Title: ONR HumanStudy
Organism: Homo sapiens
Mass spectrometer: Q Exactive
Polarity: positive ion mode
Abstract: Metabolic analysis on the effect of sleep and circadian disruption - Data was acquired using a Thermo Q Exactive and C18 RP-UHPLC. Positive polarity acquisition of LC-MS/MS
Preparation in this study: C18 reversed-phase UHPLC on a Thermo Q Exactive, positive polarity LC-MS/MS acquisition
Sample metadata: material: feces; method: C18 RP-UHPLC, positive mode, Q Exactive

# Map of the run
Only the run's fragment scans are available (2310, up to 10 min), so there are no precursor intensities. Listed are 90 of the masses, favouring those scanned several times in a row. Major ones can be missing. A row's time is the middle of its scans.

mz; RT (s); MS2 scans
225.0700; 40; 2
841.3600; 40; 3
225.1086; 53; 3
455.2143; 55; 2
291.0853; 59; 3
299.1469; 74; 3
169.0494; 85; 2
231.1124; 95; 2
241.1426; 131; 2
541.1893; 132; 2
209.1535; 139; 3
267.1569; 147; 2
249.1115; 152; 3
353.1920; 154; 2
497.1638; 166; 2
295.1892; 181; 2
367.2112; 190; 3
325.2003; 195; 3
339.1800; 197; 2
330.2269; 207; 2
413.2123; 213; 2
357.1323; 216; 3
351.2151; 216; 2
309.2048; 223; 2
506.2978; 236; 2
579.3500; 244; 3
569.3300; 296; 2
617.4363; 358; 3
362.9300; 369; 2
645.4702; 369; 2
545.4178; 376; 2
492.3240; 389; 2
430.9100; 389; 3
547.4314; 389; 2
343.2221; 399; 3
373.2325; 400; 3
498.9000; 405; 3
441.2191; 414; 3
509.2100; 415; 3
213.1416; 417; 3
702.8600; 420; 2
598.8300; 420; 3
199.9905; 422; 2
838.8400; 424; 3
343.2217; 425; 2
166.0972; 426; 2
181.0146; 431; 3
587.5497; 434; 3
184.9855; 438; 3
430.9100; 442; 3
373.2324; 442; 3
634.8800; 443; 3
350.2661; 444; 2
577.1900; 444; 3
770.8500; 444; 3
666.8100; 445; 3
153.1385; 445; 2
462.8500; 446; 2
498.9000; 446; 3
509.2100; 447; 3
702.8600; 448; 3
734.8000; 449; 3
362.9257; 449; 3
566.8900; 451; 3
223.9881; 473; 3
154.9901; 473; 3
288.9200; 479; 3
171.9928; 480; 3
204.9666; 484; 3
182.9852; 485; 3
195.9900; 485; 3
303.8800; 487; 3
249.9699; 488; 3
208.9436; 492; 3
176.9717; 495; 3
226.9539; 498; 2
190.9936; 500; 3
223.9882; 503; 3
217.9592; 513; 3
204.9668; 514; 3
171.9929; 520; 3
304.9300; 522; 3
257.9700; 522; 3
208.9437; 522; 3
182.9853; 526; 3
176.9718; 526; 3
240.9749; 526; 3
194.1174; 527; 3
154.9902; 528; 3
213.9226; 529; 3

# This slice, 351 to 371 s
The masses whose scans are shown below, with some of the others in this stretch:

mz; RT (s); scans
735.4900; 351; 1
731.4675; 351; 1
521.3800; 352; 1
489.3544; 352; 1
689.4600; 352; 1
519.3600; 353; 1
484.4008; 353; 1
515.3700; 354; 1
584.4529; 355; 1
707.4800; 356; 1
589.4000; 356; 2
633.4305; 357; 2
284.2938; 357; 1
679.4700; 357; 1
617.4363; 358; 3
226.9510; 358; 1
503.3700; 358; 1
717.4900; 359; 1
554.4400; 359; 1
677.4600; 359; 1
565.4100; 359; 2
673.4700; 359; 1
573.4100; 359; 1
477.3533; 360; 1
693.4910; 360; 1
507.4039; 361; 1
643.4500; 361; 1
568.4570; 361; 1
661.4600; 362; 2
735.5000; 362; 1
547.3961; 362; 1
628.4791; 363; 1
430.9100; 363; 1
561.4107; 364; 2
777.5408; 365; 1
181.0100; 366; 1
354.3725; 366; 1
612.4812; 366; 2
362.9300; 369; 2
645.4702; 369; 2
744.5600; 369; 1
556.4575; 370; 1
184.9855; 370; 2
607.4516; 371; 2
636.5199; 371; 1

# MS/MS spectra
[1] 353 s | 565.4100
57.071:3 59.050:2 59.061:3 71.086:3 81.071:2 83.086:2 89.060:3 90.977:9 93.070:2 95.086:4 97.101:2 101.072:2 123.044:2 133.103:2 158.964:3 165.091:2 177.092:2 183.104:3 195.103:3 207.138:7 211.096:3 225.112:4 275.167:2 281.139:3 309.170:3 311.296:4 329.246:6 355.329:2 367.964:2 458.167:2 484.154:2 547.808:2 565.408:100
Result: Low-mass fragments fit 101.072 C4H9N2O+, 97.101 C7H13+, 95.086 C7H11+, 93.070 C7H9+, 89.060 C4H9O2+, 83.086 C6H11+, 81.071 C6H9+, 71.086 C5H11+, 59.061 C2H7N2+, 59.050 C3H7O+, 57.071 C4H9+. Possible markers: 89.060 (polyethylene glycol unit). Formula: undetermined. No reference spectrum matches.

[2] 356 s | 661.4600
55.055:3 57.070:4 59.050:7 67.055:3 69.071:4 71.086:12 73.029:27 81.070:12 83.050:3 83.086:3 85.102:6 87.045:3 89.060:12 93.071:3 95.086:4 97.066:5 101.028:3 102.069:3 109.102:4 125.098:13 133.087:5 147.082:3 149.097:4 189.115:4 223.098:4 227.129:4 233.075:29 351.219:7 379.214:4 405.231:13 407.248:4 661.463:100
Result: Low-mass fragments fit 149.097 C10H13O+, 109.102 C8H13+, 97.066 C6H9O+, 95.086 C7H11+, 89.060 C4H9O2+, 87.045 C4H7O2+, 85.102 C6H13+, 83.086 C6H11+, 83.050 C5H7O+, 81.070 C6H9+, 73.029 C3H5O2+, 71.086 C5H11+, 69.071 C5H9+, 67.055 C5H7+, 59.050 C3H7O+, 57.070 C4H9+, 55.055 C4H7+. Possible markers: 89.060 (polyethylene glycol unit). Formula: undetermined. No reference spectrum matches.

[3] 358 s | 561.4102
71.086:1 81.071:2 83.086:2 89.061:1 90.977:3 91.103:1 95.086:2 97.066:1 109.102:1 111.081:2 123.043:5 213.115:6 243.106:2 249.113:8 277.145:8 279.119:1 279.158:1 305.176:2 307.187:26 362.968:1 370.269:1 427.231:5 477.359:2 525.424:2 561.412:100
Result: Low-mass fragments fit 111.081 C7H11O+, 109.102 C8H13+, 95.086 C7H11+, 89.061 C4H9O2+, 83.086 C6H11+, 81.071 C6H9+. Tentative formulas, best first: C29H57N2O8+, score 0.10. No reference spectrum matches.

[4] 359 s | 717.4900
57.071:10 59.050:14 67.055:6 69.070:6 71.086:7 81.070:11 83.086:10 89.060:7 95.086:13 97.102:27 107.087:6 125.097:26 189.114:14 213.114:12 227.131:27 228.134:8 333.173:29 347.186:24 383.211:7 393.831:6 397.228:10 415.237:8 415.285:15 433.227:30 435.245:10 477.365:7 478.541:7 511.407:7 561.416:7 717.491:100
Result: Low-mass fragments fit 97.102 C7H13+, 95.086 C7H11+, 89.060 C4H9O2+, 83.086 C6H11+, 81.070 C6H9+, 71.086 C5H11+, 69.070 C5H9+, 67.055 C5H7+, 59.050 C3H7O+, 57.071 C4H9+. Possible markers: 89.060 (polyethylene glycol unit). Formula: undetermined. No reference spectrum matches.

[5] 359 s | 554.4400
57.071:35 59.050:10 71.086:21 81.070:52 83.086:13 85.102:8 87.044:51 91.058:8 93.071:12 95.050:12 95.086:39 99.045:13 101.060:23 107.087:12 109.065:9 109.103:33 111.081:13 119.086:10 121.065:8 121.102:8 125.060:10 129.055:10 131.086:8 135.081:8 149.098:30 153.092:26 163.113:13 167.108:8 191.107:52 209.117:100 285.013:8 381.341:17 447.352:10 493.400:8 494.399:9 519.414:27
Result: Low-mass fragments fit 167.108 C10H15O2+, 163.113 C11H15O+, 131.086 C10H11+, 129.055 C6H9O3+, 125.060 C7H9O2+, 121.102 C9H13+, 119.086 C9H11+, 111.081 C7H11O+, 109.065 C7H9O+, 107.087 C8H11+, 101.060 C5H9O2+, 99.045 C5H7O2+, 95.086 C7H11+, 95.050 C6H7O+, 93.071 C7H9+, 87.044 C4H7O2+, 85.102 C6H13+, 83.086 C6H11+, 81.070 C6H9+, 71.086 C5H11+, 59.050 C3H7O+, 57.071 C4H9+. Formula: undetermined. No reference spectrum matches.

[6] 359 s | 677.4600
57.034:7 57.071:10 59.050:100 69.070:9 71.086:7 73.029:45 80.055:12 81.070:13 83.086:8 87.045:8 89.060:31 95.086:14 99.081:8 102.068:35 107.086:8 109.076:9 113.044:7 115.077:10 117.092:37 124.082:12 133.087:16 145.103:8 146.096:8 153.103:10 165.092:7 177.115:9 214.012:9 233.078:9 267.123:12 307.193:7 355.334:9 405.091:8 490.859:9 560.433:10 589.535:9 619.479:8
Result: Low-mass fragments fit 117.092 C6H13O2+, 109.076 C6H9N2+, 107.086 C8H11+, 99.081 C6H11O+, 95.086 C7H11+, 89.060 C4H9O2+, 87.045 C4H7O2+, 83.086 C6H11+, 81.070 C6H9+, 73.029 C3H5O2+, 71.086 C5H11+, 69.070 C5H9+, 59.050 C3H7O+, 57.071 C4H9+, 57.034 C3H5O+. Possible markers: 89.060 (polyethylene glycol unit). Formula: undetermined. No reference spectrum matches.

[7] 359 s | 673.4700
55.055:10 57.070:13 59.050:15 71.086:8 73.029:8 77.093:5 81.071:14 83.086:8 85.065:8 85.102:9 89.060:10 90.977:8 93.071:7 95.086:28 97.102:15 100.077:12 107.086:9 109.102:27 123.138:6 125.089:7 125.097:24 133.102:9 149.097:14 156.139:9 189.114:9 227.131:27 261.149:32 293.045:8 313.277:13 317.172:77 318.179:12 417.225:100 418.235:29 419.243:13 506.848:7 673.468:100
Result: Low-mass fragments fit 156.139 C9H18NO+, 149.097 C10H13O+, 107.086 C8H11+, 100.077 C5H10NO+, 97.102 C7H13+, 95.086 C7H11+, 93.071 C7H9+, 89.060 C4H9O2+, 85.102 C6H13+, 85.065 C5H9O+, 83.086 C6H11+, 81.071 C6H9+, 73.029 C3H5O2+, 71.086 C5H11+, 59.050 C3H7O+, 57.070 C4H9+, 55.055 C4H7+. Formula: undetermined. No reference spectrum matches.

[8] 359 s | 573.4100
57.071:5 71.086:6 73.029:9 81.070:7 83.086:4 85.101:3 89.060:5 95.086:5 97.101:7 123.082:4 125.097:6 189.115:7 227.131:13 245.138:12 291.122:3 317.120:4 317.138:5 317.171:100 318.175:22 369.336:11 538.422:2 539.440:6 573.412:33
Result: Ion C33H58NaO6+, likely [M+Na]+ of C33H58O6; structure open. Confidence 0.88.
Peak formulas, by exact mass:
m/z 57.071 C4H9+
m/z 71.086 C5H11+
m/z 73.029 C3H5O2+
m/z 81.070 C6H9+
m/z 83.086 C6H11+
m/z 95.086 C7H11+
m/z 97.101 C7H13+
m/z 317.138 C16H22NaO5+
m/z 317.171 C17H26NaO4+
m/z 369.336 C23H45O3+
m/z 573.412 precursor

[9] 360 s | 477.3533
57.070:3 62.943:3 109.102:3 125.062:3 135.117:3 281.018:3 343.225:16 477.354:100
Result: Low-mass fragments fit 135.117 C10H15+, 109.102 C8H13+, 57.070 C4H9+. Formula: undetermined. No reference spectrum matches.

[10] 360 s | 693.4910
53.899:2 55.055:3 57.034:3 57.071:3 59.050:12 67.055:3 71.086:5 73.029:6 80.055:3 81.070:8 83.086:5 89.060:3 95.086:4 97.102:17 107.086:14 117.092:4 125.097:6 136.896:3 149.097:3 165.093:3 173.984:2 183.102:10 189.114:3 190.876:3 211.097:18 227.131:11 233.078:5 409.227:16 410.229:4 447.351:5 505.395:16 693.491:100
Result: Best ion formula, uncertain: C38H70NaO9+.
Peak formulas, by exact mass:
m/z 55.055 C4H7+
m/z 57.034 C3H5O+
m/z 57.071 C4H9+
m/z 59.050 C3H7O+
m/z 67.055 C5H7+
m/z 71.086 C5H11+
m/z 73.029 C3H5O2+
m/z 81.070 C6H9+
m/z 83.086 C6H11+
m/z 95.086 C7H11+
m/z 97.102 C7H13+
m/z 107.086 C8H11+
m/z 117.092 C6H13O2+
m/z 183.102 C10H15O3+
m/z 211.097 C11H15O4+
m/z 233.078 C11H14NaO4+
m/z 693.491 precursor

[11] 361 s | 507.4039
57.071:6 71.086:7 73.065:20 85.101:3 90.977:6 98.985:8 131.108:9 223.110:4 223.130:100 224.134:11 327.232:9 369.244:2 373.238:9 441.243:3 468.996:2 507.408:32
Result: Low-mass fragments fit 71.086 C5H11+, 57.071 C4H9+. Formula: undetermined. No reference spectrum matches.

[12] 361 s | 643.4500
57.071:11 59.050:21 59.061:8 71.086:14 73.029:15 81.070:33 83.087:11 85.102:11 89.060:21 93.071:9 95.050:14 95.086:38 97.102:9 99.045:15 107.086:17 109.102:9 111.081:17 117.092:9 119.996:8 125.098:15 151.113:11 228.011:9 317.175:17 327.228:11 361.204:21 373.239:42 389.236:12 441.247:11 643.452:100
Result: Low-mass fragments fit 117.092 C6H13O2+, 111.081 C7H11O+, 109.102 C8H13+, 107.086 C8H11+, 99.045 C5H7O2+, 97.102 C7H13+, 95.086 C7H11+, 95.050 C6H7O+, 93.071 C7H9+, 89.060 C4H9O2+, 85.102 C6H13+, 83.087 C6H11+, 81.070 C6H9+, 73.029 C3H5O2+, 71.086 C5H11+, 59.061 C2H7N2+, 59.050 C3H7O+, 57.071 C4H9+. Possible markers: 89.060 (polyethylene glycol unit). Formula: undetermined. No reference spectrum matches.

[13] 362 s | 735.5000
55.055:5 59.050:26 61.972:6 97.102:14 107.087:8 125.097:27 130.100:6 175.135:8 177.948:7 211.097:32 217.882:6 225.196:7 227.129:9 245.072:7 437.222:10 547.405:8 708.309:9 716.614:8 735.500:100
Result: Low-mass fragments fit 107.087 C8H11+, 97.102 C7H13+, 59.050 C3H7O+, 55.055 C4H7+. Formula: undetermined. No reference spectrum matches.

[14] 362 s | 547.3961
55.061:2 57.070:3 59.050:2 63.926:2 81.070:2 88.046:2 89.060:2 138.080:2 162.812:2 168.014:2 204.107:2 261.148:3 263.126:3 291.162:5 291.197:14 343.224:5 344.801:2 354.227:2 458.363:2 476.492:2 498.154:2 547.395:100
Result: Low-mass fragments fit 89.060 C4H9O2+, 81.070 C6H9+, 59.050 C3H7O+, 57.070 C4H9+. Possible markers: 89.060 (polyethylene glycol unit). Formula: undetermined. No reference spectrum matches.

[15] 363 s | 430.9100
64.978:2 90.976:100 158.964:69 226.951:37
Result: Reads as salt cluster ion. Confidence 0.80.

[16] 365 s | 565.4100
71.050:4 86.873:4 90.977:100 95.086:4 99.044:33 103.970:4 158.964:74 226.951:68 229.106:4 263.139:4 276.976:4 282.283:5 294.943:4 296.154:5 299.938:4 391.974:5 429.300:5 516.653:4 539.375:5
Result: Best ion formula, uncertain: C33H57O7+. Much of the strong signal is not assigned to this ion.

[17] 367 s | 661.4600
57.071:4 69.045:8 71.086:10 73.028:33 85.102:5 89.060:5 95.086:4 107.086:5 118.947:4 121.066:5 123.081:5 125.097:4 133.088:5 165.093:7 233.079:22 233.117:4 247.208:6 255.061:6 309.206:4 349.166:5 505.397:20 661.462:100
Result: Low-mass fragments fit 123.081 C8H11O+, 107.086 C8H11+, 95.086 C7H11+, 89.060 C4H9O2+, 85.102 C6H13+, 73.028 C3H5O2+, 71.086 C5H11+, 69.045 C3H5N2+, 57.071 C4H9+. Formula: undetermined. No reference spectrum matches.

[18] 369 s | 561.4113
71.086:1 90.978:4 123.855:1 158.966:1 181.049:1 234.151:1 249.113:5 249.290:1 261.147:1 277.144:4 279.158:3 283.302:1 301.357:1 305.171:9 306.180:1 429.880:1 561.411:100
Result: Ion C32H58NaO6+, likely [M+Na]+ of C32H58O6; structure open. Another ion of the same compound would help confirm this. Confidence 0.79.
Peak formulas, by exact mass:
m/z 71.086 C5H11+
m/z 181.049 C9H9O4+
m/z 249.113 C14H17O4+
m/z 277.144 C16H21O4+
m/z 305.171 C16H26NaO4+
m/z 561.411 precursor

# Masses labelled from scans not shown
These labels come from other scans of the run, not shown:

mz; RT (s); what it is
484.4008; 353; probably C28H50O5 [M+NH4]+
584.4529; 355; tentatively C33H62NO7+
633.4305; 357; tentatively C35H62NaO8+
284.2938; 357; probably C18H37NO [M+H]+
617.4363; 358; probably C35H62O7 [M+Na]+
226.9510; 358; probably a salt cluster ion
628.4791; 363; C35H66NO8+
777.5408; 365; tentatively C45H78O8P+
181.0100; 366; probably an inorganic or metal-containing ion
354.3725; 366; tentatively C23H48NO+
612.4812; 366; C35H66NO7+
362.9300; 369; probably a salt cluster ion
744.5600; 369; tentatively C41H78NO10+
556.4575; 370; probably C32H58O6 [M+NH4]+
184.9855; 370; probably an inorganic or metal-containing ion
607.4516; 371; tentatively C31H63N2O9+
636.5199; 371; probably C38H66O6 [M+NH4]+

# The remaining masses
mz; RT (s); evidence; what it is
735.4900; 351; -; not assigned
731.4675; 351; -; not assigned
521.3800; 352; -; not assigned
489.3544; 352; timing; probably [M+Na]+ of the molecule that gives 484.4008 (C28H50O5)
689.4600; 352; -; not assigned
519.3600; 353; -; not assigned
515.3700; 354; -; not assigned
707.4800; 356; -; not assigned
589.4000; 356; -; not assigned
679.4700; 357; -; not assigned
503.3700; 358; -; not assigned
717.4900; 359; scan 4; not assigned
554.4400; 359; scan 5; not assigned
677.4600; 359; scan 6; not assigned
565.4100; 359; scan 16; tentatively C33H57O7+ (the spectrum may be mixed)
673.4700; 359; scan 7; not assigned
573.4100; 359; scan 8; probably C33H58O6 [M+Na]+
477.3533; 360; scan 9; not assigned
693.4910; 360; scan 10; tentatively C38H70NaO9+
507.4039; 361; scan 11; not assigned
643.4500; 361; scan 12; not assigned
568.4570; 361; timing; probably [M+NH4]+ of the molecule that gives 573.4100 (C33H58O6)
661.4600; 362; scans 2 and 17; not assigned
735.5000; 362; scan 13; not assigned
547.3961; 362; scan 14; not assigned
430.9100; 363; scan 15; probably a salt cluster ion
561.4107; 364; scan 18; probably C32H58O6 [M+Na]+
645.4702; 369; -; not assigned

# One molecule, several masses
- At 353 s, 2 masses probably come from one molecule, C28H50O5: 484.4008 [M+NH4]+ and 489.3544 [M+Na]+.
- At 359 s, 2 masses probably come from one molecule, C33H58O6: 573.4100 [M+Na]+ and 568.4570 [M+NH4]+.